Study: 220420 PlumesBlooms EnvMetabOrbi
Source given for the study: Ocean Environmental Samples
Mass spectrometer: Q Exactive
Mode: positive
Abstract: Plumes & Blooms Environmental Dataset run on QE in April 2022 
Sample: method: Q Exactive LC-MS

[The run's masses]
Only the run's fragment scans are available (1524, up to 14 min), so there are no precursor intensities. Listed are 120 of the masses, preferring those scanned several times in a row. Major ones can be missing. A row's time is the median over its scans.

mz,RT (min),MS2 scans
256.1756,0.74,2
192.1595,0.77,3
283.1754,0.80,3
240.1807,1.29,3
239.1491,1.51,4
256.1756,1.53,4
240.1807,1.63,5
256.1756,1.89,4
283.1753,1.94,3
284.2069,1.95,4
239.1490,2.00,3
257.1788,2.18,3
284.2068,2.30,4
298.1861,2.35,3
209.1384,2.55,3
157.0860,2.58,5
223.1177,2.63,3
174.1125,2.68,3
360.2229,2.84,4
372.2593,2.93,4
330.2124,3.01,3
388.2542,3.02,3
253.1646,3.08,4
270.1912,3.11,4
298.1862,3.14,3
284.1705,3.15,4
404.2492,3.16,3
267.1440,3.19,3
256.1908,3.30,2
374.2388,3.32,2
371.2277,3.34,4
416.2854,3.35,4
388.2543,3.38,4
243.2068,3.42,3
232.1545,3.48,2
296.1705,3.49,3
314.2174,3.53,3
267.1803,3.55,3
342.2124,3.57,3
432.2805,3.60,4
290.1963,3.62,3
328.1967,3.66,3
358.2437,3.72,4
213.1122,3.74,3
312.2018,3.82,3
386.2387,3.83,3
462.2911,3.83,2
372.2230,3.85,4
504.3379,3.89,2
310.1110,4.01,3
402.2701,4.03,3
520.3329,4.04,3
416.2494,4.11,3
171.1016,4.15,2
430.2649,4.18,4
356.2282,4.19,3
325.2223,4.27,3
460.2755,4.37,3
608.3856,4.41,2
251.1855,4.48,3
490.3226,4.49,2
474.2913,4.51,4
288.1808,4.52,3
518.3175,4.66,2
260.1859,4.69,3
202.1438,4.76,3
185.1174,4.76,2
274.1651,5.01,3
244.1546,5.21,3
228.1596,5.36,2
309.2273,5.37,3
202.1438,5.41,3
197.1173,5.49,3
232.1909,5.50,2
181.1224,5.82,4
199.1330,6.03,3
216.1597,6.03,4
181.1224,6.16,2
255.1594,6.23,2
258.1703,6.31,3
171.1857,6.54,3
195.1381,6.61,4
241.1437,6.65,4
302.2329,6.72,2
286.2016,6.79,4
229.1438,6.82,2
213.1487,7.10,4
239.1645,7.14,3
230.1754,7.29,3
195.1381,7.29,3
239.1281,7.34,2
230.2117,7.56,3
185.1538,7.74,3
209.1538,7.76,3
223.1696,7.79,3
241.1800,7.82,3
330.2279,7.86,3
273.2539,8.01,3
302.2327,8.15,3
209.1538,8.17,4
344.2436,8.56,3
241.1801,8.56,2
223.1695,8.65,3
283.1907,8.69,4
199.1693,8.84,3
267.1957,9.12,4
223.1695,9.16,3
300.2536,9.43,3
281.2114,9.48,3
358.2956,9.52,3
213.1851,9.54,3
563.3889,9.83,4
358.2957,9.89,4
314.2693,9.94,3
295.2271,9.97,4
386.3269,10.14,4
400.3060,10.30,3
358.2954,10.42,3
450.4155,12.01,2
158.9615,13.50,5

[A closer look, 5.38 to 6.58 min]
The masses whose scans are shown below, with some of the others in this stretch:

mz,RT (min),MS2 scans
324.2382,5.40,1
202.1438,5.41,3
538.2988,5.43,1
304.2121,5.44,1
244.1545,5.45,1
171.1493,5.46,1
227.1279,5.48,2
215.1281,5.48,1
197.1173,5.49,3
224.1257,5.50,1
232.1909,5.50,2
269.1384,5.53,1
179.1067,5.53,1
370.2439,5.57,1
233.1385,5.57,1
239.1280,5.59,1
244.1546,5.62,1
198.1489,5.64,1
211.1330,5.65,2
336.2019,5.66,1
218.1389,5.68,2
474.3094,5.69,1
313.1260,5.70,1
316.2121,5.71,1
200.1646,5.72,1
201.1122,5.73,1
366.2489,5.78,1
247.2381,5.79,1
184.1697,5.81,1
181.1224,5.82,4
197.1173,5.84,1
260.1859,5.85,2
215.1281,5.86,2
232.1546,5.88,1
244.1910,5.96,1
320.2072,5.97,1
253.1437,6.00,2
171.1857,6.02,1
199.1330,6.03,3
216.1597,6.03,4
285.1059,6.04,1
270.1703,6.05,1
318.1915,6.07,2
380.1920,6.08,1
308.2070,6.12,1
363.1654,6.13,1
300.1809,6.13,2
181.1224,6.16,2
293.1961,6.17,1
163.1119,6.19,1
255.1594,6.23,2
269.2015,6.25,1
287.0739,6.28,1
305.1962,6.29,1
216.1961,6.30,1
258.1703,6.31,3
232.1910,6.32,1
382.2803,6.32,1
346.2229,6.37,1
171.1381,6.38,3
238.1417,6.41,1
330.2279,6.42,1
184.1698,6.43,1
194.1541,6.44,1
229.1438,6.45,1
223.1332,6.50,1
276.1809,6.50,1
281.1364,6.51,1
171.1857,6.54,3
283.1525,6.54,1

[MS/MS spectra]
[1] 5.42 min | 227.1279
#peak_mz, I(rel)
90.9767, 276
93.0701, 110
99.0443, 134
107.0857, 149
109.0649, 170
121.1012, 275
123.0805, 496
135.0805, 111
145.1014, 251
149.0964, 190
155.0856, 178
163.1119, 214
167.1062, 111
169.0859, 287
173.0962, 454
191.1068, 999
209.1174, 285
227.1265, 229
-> Ion formula C12H19O4+; adduct and structure open.
Assigned peaks:
  93.0701 = C7H9+
  99.0443 = C5H7O2+
  107.0857 = C8H11+
  109.0649 = C7H9O+
  135.0805 = C9H11O+ loss of C3H8O3
  145.1014 = C11H13+
  149.0964 = C10H13O+ loss of C2H6O3
  155.0856 = C12H11+
  163.1119 = C11H15O+ loss of CH2O2 + H2O
  167.1062 = C10H15O2+ loss of C2H4O2
  169.0859 = C9H13O3+ loss of C3H6O
  173.0962 = C12H13O+ loss of 3 H2O
  191.1068 = C12H15O2+ loss of 2 H2O
  209.1174 = C12H17O3+ loss of H2O
  227.1265 = precursor

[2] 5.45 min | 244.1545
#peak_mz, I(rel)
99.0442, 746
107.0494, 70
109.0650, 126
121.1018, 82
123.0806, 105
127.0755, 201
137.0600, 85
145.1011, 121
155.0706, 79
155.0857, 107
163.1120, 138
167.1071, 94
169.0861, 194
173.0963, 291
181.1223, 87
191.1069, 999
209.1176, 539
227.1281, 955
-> Ion formula C12H22NO4+; adduct and structure open.
Assigned peaks:
  99.0442 = C5H7O2+
  107.0494 = C7H7O+
  109.0650 = C7H9O+
  127.0755 = C7H11O2+
  145.1011 = C11H13+
  155.0706 = C8H11O3+ loss of C4H11NO
  155.0857 = C12H11+
  163.1120 = C11H15O+
  167.1071 = C10H15O2+ loss of C2H7NO2
  169.0861 = C9H13O3+ loss of C3H9NO
  173.0963 = C12H13O+
  181.1223 = C11H17O2+ loss of CH5NO2
  191.1069 = C12H15O2+ loss of 2 H2O + NH3
  209.1176 = C12H17O3+ loss of H2O + NH3
  227.1281 = C12H19O4+ loss of NH3

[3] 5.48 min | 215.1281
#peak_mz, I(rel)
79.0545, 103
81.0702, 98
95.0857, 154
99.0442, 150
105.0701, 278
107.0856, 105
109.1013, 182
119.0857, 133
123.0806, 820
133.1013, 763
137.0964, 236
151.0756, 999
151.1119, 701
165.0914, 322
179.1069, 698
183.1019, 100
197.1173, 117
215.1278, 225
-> Ion formula C11H19O4+; adduct and structure open.
Assigned peaks:
  79.0545 = C6H7+
  81.0702 = C6H9+
  95.0857 = C7H11+
  99.0442 = C5H7O2+
  105.0701 = C8H9+
  107.0856 = C8H11+
  109.1013 = C8H13+
  119.0857 = C9H11+
  133.1013 = C10H13+
  137.0964 = C9H13O+ loss of C2H6O3
  151.0756 = C9H11O2+
  151.1119 = C10H15O+ loss of CH2O2 + H2O
  165.0914 = C10H13O2+
  179.1069 = C11H15O2+ loss of 2 H2O
  183.1019 = C10H15O3+ loss of CH4O
  197.1173 = C11H17O3+ loss of H2O
  215.1278 = precursor

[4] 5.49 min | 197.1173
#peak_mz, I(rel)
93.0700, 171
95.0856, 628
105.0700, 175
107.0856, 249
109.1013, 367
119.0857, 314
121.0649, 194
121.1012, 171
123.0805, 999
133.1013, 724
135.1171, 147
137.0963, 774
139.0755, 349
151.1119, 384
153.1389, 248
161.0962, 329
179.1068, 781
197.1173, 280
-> Ion formula C11H17O3+; adduct and structure open.
Assigned peaks:
  93.0700 = C7H9+
  95.0856 = C7H11+
  105.0700 = C8H9+ loss of C3H8O3
  107.0856 = C8H11+ loss of C3H6O3
  109.1013 = C8H13+ loss of C3H4O3
  119.0857 = C9H11+ loss of C2H6O3
  121.0649 = C8H9O+ loss of C3H8O2
  133.1013 = C10H13+ loss of CH2O2 + H2O
  135.1171 = C10H15+ loss of CH2O3
  137.0963 = C9H13O+ loss of C2H4O2
  139.0755 = C8H11O2+ loss of C3H6O
  151.1119 = C10H15O+ loss of CH2O2
  161.0962 = C11H13O+ loss of 2 H2O
  179.1068 = C11H15O2+ loss of H2O
  197.1173 = precursor

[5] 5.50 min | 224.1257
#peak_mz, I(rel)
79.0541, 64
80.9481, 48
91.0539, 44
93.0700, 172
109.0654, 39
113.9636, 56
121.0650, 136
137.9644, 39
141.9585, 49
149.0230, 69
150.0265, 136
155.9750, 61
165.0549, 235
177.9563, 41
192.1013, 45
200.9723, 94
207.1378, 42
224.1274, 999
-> Ion formula C10H19NNaO3+; adduct and structure open. Another ion of the same compound would help confirm this.

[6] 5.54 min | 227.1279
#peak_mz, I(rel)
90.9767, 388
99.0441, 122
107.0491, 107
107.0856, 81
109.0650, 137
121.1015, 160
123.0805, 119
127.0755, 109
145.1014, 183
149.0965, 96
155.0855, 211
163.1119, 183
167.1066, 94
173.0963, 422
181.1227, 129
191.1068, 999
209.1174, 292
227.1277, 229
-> Ion formula C12H19O4+; adduct and structure open.
Assigned peaks:
  99.0441 = C5H7O2+
  107.0491 = C7H7O+
  107.0856 = C8H11+
  109.0650 = C7H9O+
  127.0755 = C7H11O2+
  145.1014 = C11H13+
  149.0965 = C10H13O+ loss of C2H6O3
  155.0855 = C12H11+
  163.1119 = C11H15O+ loss of CH2O2 + H2O
  167.1066 = C10H15O2+ loss of C2H4O2
  173.0963 = C12H13O+ loss of 3 H2O
  181.1227 = C11H17O2+ loss of CH2O2
  191.1068 = C12H15O2+ loss of 2 H2O
  209.1174 = C12H17O3+ loss of H2O
  227.1277 = precursor

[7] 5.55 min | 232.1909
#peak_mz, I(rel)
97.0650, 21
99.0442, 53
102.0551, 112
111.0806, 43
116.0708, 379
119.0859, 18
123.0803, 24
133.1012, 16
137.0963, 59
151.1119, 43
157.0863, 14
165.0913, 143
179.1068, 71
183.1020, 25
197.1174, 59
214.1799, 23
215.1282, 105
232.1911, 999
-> Ion formula C12H26NO3+; adduct and structure open.
Assigned peaks:
  97.0650 = C6H9O+
  99.0442 = C5H7O2+
  102.0551 = C4H8NO2+
  111.0806 = C7H11O+
  116.0708 = C5H10NO2+
  119.0859 = C9H11+
  133.1012 = C10H13+
  137.0963 = C9H13O+
  151.1119 = C10H15O+
  214.1799 = C12H24NO2+ loss of H2O
  232.1911 = precursor

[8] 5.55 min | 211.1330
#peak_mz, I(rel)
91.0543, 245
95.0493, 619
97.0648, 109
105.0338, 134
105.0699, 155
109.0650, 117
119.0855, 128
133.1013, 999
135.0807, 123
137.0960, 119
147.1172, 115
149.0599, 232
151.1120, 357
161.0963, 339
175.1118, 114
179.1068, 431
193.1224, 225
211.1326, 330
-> Ion formula C12H19O3+; adduct and structure open.
Assigned peaks:
  91.0543 = C7H7+
  95.0493 = C6H7O+
  97.0648 = C6H9O+
  105.0338 = C7H5O+
  105.0699 = C8H9+
  109.0650 = C7H9O+
  119.0855 = C9H11+ loss of C3H8O3
  133.1013 = C10H13+ loss of C2H6O3
  135.0807 = C9H11O+ loss of C3H8O2
  137.0960 = C9H13O+ loss of C3H6O2
  147.1172 = C11H15+ loss of CH2O2 + H2O
  149.0599 = C9H9O2+
  151.1120 = C10H15O+ loss of C2H4O2
  161.0963 = C11H13O+
  175.1118 = C12H15O+ loss of 2 H2O
  179.1068 = C11H15O2+ loss of CH4O
  193.1224 = C12H17O2+ loss of H2O
  211.1326 = precursor

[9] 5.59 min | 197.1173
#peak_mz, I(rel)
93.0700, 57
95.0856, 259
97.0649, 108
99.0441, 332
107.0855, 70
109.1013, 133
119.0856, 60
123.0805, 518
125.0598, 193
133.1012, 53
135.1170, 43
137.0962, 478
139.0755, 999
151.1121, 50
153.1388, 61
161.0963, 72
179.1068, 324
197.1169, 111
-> Ion formula C11H17O3+; adduct and structure open.
Assigned peaks:
  93.0700 = C7H9+
  95.0856 = C7H11+
  97.0649 = C6H9O+
  99.0441 = C5H7O2+ loss of C6H10O
  107.0855 = C8H11+ loss of C3H6O3
  109.1013 = C8H13+ loss of C3H4O3
  119.0856 = C9H11+ loss of C2H6O3
  125.0598 = C7H9O2+ loss of C4H8O
  133.1012 = C10H13+ loss of CH2O2 + H2O
  135.1170 = C10H15+ loss of CH2O3
  137.0962 = C9H13O+ loss of C2H4O2
  139.0755 = C8H11O2+ loss of C3H6O
  151.1121 = C10H15O+ loss of CH2O2
  161.0963 = C11H13O+ loss of 2 H2O
  179.1068 = C11H15O2+ loss of H2O
  197.1169 = precursor

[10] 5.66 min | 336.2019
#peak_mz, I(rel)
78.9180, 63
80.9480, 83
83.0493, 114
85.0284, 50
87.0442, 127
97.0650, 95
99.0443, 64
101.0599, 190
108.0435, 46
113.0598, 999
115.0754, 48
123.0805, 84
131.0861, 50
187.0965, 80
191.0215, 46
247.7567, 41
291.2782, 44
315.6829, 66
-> Tentative composition C15H30NO7+.
Assigned peaks:
  83.0493 = C5H7O+
  85.0284 = C4H5O2+
  87.0442 = C4H7O2+
  97.0650 = C6H9O+
  99.0443 = C5H7O2+
  101.0599 = C5H9O2+
  113.0598 = C6H9O2+
  115.0754 = C6H11O2+
  131.0861 = C10H11+
  187.0965 = C9H15O4+

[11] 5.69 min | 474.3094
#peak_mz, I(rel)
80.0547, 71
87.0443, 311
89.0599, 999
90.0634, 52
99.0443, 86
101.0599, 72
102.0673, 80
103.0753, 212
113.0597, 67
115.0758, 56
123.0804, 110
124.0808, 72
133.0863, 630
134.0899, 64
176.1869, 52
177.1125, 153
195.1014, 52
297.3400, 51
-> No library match. No confident formula. By mass alone: 133.0863 C6H13O3+, 115.0758 C6H11O2+, 113.0597 C6H9O2+, 103.0753 C5H11O2+, 101.0599 C5H9O2+, 99.0443 C5H7O2+, 89.0599 C4H9O2+, 87.0443 C4H7O2+. Commonly read as 133.0863 (polyethylene glycol unit), 89.0599 (polyethylene glycol unit), though other structures fit.

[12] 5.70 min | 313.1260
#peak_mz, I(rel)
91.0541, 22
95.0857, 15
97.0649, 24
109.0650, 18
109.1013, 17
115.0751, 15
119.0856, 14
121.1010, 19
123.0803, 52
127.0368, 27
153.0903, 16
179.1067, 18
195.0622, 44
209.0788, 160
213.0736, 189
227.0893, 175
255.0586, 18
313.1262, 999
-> Likely formula C13H22O7 ([M+Na]+, ion C13H22NaO7+).
Ranked candidates for C13H22O7 [M+Na]+:
  COC(=O)CC(C)OC(=O)CC(C)OC(=O)CC(C)O 0.18
  other 0.82
Assigned peaks:
  91.0541 = C7H7+
  95.0857 = C7H11+
  97.0649 = C6H9O+
  109.0650 = C7H9O+
  109.1013 = C8H13+
  115.0751 = C6H11O2+
  119.0856 = C9H11+
  127.0368 = C4H8NaO3+
  153.0903 = C9H13O2+
  179.1067 = C11H15O2+
  195.0622 = C8H12NaO4+
  209.0788 = C9H14NaO4+
  213.0736 = C8H14NaO5+
  227.0893 = C9H16NaO5+ loss of C4H6O2
  313.1262 = precursor

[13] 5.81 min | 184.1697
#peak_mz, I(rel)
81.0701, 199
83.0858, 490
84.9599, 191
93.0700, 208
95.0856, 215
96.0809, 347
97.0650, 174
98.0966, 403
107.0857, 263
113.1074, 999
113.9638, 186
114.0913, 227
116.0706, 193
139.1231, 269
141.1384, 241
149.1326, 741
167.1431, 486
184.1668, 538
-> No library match. No confident formula. Losses from the precursor: NH3 to 167.1431, H2O + NH3 to 149.1326. By mass alone: 167.1431 C11H19O+, 141.1384 C8H17N2+, 139.1231 C8H15N2+, 114.0913 C6H12NO+, 113.1074 C6H13N2+, 98.0966 C6H12N+, 97.0650 C6H9O+, 96.0809 C6H10N+, 95.0856 C7H11+, 83.0858 C6H11+, 81.0701 C6H9+.

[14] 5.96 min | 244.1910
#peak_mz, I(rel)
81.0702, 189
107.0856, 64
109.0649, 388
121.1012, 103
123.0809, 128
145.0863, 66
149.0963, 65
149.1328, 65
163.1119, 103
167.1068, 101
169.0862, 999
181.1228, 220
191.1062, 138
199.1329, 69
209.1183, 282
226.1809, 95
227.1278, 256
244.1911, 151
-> Ion formula C13H26NO3+; adduct and structure open. Much of the strong signal is not assigned to this ion.

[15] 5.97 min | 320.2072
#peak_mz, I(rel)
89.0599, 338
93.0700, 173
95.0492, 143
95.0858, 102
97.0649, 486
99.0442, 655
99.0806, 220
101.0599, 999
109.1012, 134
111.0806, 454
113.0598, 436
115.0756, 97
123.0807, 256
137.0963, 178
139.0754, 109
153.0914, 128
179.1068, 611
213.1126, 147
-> Tentative composition C15H30NO6+.
Assigned peaks:
  89.0599 = C4H9O2+
  93.0700 = C7H9+
  95.0492 = C6H7O+
  95.0858 = C7H11+
  97.0649 = C6H9O+
  99.0442 = C5H7O2+
  99.0806 = C6H11O+
  101.0599 = C5H9O2+
  109.1012 = C8H13+
  111.0806 = C7H11O+
  113.0598 = C6H9O2+
  115.0756 = C6H11O2+
  137.0963 = C9H13O+
  139.0754 = C8H11O2+
  153.0914 = C9H13O2+

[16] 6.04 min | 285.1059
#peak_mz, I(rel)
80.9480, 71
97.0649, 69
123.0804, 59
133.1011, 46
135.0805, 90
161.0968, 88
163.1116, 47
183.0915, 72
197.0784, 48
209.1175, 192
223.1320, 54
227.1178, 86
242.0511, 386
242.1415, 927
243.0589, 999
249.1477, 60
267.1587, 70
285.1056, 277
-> Tentative composition C16H17N2OS+.
Assigned peaks:
  97.0649 = C6H9O+
  133.1011 = C10H13+
  135.0805 = C9H11O+
  161.0968 = C11H13O+
  183.0915 = C12H11N2+
  227.1178 = C14H15N2O+ loss of C2H2S
  242.0511 = C13H10N2OS+•
  243.0589 = C13H11N2OS+ loss of C3H6
  285.1056 = precursor

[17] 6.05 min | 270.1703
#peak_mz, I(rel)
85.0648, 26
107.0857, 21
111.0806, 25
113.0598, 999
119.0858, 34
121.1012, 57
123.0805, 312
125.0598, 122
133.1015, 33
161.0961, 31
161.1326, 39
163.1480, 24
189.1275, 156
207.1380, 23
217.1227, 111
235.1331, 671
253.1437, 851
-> Ion formula C14H24NO4+; adduct and structure open.
Assigned peaks:
  113.0598 = C6H9O2+
  125.0598 = C7H9O2+
  189.1275 = C13H17O+
  217.1227 = C14H17O2+ loss of 2 H2O + NH3
  235.1331 = C14H19O3+ loss of H2O + NH3
  253.1437 = C14H21O4+ loss of NH3

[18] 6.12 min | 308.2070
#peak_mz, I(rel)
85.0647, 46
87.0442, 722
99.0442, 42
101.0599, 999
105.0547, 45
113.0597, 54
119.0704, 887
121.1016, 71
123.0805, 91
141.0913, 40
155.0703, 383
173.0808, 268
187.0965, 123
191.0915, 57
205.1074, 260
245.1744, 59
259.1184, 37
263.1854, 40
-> Likely formula C14H26O6 ([M+NH4]+, ion C14H30NO6+).
Assigned peaks:
  85.0647 = C5H9O+
  87.0442 = C4H7O2+
  99.0442 = C5H7O2+
  101.0599 = C5H9O2+
  105.0547 = C4H9O3+
  113.0597 = C6H9O2+
  119.0704 = C5H11O3+
  141.0913 = C8H13O2+
  155.0703 = C8H11O3+
  191.0915 = C8H15O5+
  205.1074 = C9H17O5+
  245.1744 = C13H25O4+ loss of CH5NO2

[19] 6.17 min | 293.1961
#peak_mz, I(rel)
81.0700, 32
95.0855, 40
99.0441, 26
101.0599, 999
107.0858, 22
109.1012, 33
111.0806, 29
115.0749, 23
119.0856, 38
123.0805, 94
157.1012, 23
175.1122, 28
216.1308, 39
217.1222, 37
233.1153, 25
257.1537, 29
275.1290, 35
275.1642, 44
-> Likely formula C14H28O6 ([M+H]+, ion C14H29O6+).
Assigned peaks:
  101.0599 = C5H9O2+

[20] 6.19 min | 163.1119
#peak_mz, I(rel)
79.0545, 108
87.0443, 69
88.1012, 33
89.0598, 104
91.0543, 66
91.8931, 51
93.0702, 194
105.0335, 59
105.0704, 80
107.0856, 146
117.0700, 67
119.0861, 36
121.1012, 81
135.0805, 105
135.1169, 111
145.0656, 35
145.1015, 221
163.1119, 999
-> Ion formula C11H15O+; adduct and structure open. Possibly formed in the source.
Assigned peaks:
  79.0545 = C6H7+ loss of C5H8O
  91.0543 = C7H7+ loss of C4H8O
  93.0702 = C7H9+ loss of C4H6O
  105.0335 = C7H5O+ loss of C4H10
  105.0704 = C8H9+ loss of C3H6O
  107.0856 = C8H11+ loss of C3H4O
  117.0700 = C9H9+ loss of C2H6O
  119.0861 = C9H11+ loss of C2H4O
  135.0805 = C9H11O+ loss of C2H4
  135.1169 = C10H15+ loss of CO
  145.1015 = C11H13+ loss of H2O
  163.1119 = precursor

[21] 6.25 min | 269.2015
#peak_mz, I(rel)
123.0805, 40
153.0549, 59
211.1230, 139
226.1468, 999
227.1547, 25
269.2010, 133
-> Likely formula C18H24N2 ([M+H]+, ion C18H25N2+).
Ranked candidates for C18H24N2 [M+H]+:
  4-N-phenyl-1-N,4-N-di(propan-2-yl)benzene-1,4-diamine, CC(C)Nc1ccc(N(c2ccccc2)C(C)C)cc1 0.22
  N-propan-2-yl-4-[4-(propan-2-ylamino)phenyl]aniline, CC(C)Nc1ccc(-c2ccc(NC(C)C)cc2)cc1 0.03
  other 0.75
Assigned peaks:
  211.1230 = C14H15N2+ loss of C4H10
  226.1468 = C15H18N2+•
  269.2010 = precursor

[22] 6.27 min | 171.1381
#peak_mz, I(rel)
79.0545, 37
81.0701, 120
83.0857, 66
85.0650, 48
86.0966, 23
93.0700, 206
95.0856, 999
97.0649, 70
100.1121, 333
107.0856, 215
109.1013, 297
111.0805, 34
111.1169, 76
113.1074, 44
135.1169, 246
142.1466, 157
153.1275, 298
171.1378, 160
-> Ion formula C10H19O2+; adduct and structure open. Possibly formed in the source.
Assigned peaks:
  81.0701 = C6H9+ loss of C4H10O2
  83.0857 = C6H11+ loss of C4H8O2
  85.0650 = C5H9O+ loss of C5H10O
  93.0700 = C7H9+
  95.0856 = C7H11+ loss of C3H8O2
  97.0649 = C6H9O+ loss of C4H10O
  107.0856 = C8H11+
  109.1013 = C8H13+ loss of C2H6O2
  111.1169 = C8H15+ loss of C2H4O2
  135.1169 = C10H15+ loss of 2 H2O
  153.1275 = C10H17O+ loss of H2O
  171.1378 = precursor

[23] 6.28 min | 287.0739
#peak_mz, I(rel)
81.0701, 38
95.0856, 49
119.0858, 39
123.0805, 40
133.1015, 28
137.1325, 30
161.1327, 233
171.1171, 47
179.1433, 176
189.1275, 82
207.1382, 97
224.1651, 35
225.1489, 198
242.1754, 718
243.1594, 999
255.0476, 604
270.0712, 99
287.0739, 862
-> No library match. No confident formula. Losses from the precursor: CH4O to 255.0476.

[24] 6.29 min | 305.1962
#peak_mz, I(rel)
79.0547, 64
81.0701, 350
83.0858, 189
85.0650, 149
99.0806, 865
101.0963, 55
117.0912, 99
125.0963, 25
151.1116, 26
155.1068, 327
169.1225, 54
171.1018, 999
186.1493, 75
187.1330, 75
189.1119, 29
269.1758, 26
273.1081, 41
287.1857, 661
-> Likely formula C15H28O6 ([M+H]+, ion C15H29O6+).
Assigned peaks:
  79.0547 = C6H7+
  81.0701 = C6H9+
  83.0858 = C6H11+
  85.0650 = C5H9O+
  99.0806 = C6H11O+
  101.0963 = C6H13O+
  117.0912 = C6H13O2+
  155.1068 = C9H15O2+
  169.1225 = C10H17O2+
  171.1018 = C9H15O3+
  187.1330 = C10H19O3+
  287.1857 = C15H27O5+ loss of H2O

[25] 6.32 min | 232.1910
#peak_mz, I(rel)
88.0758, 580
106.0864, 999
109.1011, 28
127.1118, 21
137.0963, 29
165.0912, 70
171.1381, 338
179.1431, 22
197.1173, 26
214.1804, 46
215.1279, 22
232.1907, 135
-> Ion formula C12H26NO3+; adduct and structure open.
Assigned peaks:
  88.0758 = C4H10NO+
  106.0864 = C4H12NO2+
  171.1381 = C10H19O2+ loss of C2H7NO
  214.1804 = C12H24NO2+ loss of H2O
  232.1907 = precursor

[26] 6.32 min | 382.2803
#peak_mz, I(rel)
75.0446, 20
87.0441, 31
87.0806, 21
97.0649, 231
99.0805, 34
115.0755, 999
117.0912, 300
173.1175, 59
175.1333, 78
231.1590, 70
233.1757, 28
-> Likely formula C18H36O7 ([M+NH4]+, ion C18H40NO7+). Class: Organooxygen compounds.
Ranked candidates for C18H36O7 [M+NH4]+:
  CC(O)COC(C)COC(C)COC(C)COC(C)COCC1CO1 (in silico) 0.07
  CC(O)COC(C)COCC(C)OCC(C)OCC1COC(C)(C)O1 0.04
  CC(=O)COCC(C)OCC(C)OCC(C)OCC(C)OCC(C)O (in silico) 0.03
  other 0.86
Assigned peaks:
  97.0649 = C6H9O+
  115.0755 = C6H11O2+
  117.0912 = C6H13O2+
  173.1175 = C9H17O3+
  175.1333 = C9H19O3+

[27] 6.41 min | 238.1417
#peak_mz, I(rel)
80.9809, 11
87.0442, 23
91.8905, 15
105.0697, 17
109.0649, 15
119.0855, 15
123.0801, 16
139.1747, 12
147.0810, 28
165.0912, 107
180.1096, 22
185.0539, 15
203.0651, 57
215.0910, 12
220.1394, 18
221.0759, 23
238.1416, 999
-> Likely formula C11H21NO3 ([M+Na]+, ion C11H21NNaO3+). Another ion of the same compound would help confirm this.
Assigned peaks:
  87.0442 = C4H7O2+
  105.0697 = C8H9+
  109.0649 = C7H9O+
  119.0855 = C9H11+
  147.0810 = C10H11O+
  165.0912 = C10H13O2+
  238.1416 = precursor

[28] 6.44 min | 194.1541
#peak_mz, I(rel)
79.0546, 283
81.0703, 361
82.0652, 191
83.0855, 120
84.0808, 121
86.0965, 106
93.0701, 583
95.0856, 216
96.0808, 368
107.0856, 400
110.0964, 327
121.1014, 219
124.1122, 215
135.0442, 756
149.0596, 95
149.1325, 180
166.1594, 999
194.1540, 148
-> Ion formula C12H20NO+; adduct and structure open.
Assigned peaks:
  79.0546 = C6H7+
  81.0703 = C6H9+
  82.0652 = C5H8N+
  83.0855 = C6H11+
  84.0808 = C5H10N+
  86.0965 = C5H12N+
  93.0701 = C7H9+
  95.0856 = C7H11+ loss of C5H9NO
  96.0808 = C6H10N+ loss of C6H10O
  107.0856 = C8H11+ loss of C4H9NO
  110.0964 = C7H12N+ loss of C5H8O
  124.1122 = C8H14N+ loss of C4H6O
  149.1325 = C11H17+ loss of CH3NO
  166.1594 = C11H20N+ loss of CO
  194.1540 = precursor

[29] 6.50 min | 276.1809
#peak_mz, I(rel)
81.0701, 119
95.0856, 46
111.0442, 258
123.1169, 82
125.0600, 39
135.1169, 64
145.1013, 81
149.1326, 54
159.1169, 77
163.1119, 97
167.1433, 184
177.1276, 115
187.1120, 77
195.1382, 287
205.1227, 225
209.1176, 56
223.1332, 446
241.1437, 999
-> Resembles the [M+NH4]+ spectrum of 4-Oxododecanedioic acid (O=C(O)CCCCCCCC(=O)CCC(=O)O, m/z 262.1649); the precursor differs by +CH2. That gives C13H22O5 ([M+NH4]+). Reads as one more CH2 (methylated form or homolog). The link is tentative.
Assigned peaks:
  95.0856 = C7H11+
  111.0442 = C6H7O2+
  123.1169 = C9H15+
  125.0600 = C7H9O2+
  135.1169 = C10H15+
  145.1013 = C11H13+
  149.1326 = C11H17+
  159.1169 = C12H15+
  163.1119 = C11H15O+
  167.1433 = C11H19O+
  177.1276 = C12H17O+
  187.1120 = C13H15O+
  195.1382 = C12H19O2+
  205.1227 = C13H17O2+
  209.1176 = C12H17O3+
  223.1332 = C13H19O3+ loss of 2 H2O + NH3
  241.1437 = C13H21O4+ loss of H2O + NH3

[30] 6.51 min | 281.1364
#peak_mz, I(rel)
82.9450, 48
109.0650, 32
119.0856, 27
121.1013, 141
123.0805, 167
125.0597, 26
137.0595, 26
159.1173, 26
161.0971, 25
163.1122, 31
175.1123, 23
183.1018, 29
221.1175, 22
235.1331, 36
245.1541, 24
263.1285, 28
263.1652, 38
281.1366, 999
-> Comes out with scan 29, and the two masses fit one molecule, C13H22O5, as [M+NH4]+ there and [M+Na]+ here. So this ion is probably C13H22NaO5+.
Assigned peaks:
  109.0650 = C7H9O+
  119.0856 = C9H11+
  125.0597 = C7H9O2+
  137.0595 = C8H9O2+
  159.1173 = C12H15+
  161.0971 = C11H13O+
  163.1122 = C11H15O+
  175.1123 = C12H15O+
  183.1018 = C10H15O3+ loss of C3H7NaO2
  221.1175 = C13H17O3+
  281.1366 = precursor

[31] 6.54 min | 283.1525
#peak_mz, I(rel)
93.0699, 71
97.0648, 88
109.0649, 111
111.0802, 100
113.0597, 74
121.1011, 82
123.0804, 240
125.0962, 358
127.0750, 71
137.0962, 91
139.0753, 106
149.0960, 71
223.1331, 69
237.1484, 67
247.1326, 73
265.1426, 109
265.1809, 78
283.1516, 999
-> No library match. No confident formula. Losses from the precursor: H2O to 265.1426, 2 H2O to 247.1326. By mass alone: 149.0960 C10H13O+, 137.0962 C9H13O+, 127.0750 C7H11O2+, 125.0962 C8H13O+, 113.0597 C6H9O2+, 111.0802 C7H11O+, 109.0649 C7H9O+, 97.0648 C6H9O+, 93.0699 C7H9+.

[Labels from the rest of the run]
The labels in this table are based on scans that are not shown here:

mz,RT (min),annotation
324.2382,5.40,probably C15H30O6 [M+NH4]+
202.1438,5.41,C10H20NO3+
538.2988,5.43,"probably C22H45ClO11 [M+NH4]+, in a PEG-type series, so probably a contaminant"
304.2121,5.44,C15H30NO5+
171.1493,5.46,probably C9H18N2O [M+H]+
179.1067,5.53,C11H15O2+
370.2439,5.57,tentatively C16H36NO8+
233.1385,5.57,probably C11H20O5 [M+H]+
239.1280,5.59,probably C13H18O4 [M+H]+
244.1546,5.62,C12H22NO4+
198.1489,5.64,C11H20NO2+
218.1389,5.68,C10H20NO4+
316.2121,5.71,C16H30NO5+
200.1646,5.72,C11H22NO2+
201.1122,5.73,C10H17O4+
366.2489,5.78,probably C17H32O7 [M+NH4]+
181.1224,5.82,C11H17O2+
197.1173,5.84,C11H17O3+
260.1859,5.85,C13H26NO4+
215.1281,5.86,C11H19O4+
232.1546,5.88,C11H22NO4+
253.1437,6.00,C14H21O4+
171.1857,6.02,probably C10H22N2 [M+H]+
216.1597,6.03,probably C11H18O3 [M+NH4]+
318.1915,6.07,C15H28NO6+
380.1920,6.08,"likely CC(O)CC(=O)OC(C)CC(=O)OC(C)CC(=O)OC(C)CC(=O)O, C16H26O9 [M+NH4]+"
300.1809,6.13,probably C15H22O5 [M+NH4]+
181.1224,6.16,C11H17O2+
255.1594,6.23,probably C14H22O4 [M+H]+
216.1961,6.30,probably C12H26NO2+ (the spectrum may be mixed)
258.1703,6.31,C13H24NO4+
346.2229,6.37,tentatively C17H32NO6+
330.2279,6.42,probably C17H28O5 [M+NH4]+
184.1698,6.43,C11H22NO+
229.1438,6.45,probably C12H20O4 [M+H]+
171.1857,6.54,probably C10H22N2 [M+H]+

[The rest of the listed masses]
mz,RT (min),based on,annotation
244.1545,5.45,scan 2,C12H22NO4+
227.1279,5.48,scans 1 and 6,C12H19O4+
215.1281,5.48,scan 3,C11H19O4+
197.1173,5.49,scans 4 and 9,C11H17O3+
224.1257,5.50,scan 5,probably C10H19NNaO3+
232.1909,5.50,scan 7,C12H26NO3+
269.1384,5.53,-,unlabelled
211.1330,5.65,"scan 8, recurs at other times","C12H19O3+ (perhaps background, or a peak's tail)"
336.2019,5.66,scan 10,tentatively C15H30NO7+
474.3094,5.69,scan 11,unlabelled
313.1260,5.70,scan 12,probably C13H22O7 [M+Na]+
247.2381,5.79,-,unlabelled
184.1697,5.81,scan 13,unlabelled
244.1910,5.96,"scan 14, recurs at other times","probably C13H26NO3+ (the spectrum may be mixed) (perhaps background, or a peak's tail)"
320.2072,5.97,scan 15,tentatively C15H30NO6+
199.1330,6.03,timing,probably [M+H]+ of the molecule that gives 216.1597 (C11H18O3)
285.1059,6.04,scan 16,tentatively C16H17N2OS+
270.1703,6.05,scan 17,C14H24NO4+
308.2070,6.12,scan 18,probably C14H26O6 [M+NH4]+
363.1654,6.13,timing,probably [M+H]+ of the molecule that gives 380.1920 (C16H26O9)
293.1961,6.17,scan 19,probably C14H28O6 [M+H]+
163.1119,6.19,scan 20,C11H15O+
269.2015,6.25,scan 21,probably C18H24N2 [M+H]+
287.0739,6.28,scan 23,unlabelled
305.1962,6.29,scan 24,probably C15H28O6 [M+H]+
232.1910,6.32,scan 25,C12H26NO3+
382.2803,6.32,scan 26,probably C18H36O7 [M+NH4]+
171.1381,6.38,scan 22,C10H19O2+
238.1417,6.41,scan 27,probably C11H21NO3 [M+Na]+
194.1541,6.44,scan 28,C12H20NO+
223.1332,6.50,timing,probably [M+H-2H2O]+ of the molecule that gives 276.1809 (C13H22O5)
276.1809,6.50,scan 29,probably C13H22O5 [M+NH4]+
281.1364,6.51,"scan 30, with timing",probably [M+Na]+ of the molecule that gives 276.1809 (C13H22O5)
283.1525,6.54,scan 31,unlabelled

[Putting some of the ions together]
- At 6.03 min, 2 masses probably come from one molecule, C11H18O3: 216.1597 [M+NH4]+ and 199.1330 [M+H]+.
- At 6.08 min, 2 masses probably come from one molecule, likely CC(O)CC(=O)OC(C)CC(=O)OC(C)CC(=O)OC(C)CC(=O)O (C16H26O9): 380.1920 [M+NH4]+ and 363.1654 [M+H]+.
- At 6.50 min, 3 masses probably come from one molecule, C13H22O5: 276.1809 [M+NH4]+, 281.1364 [M+Na]+ and 223.1332 [M+H-2H2O]+.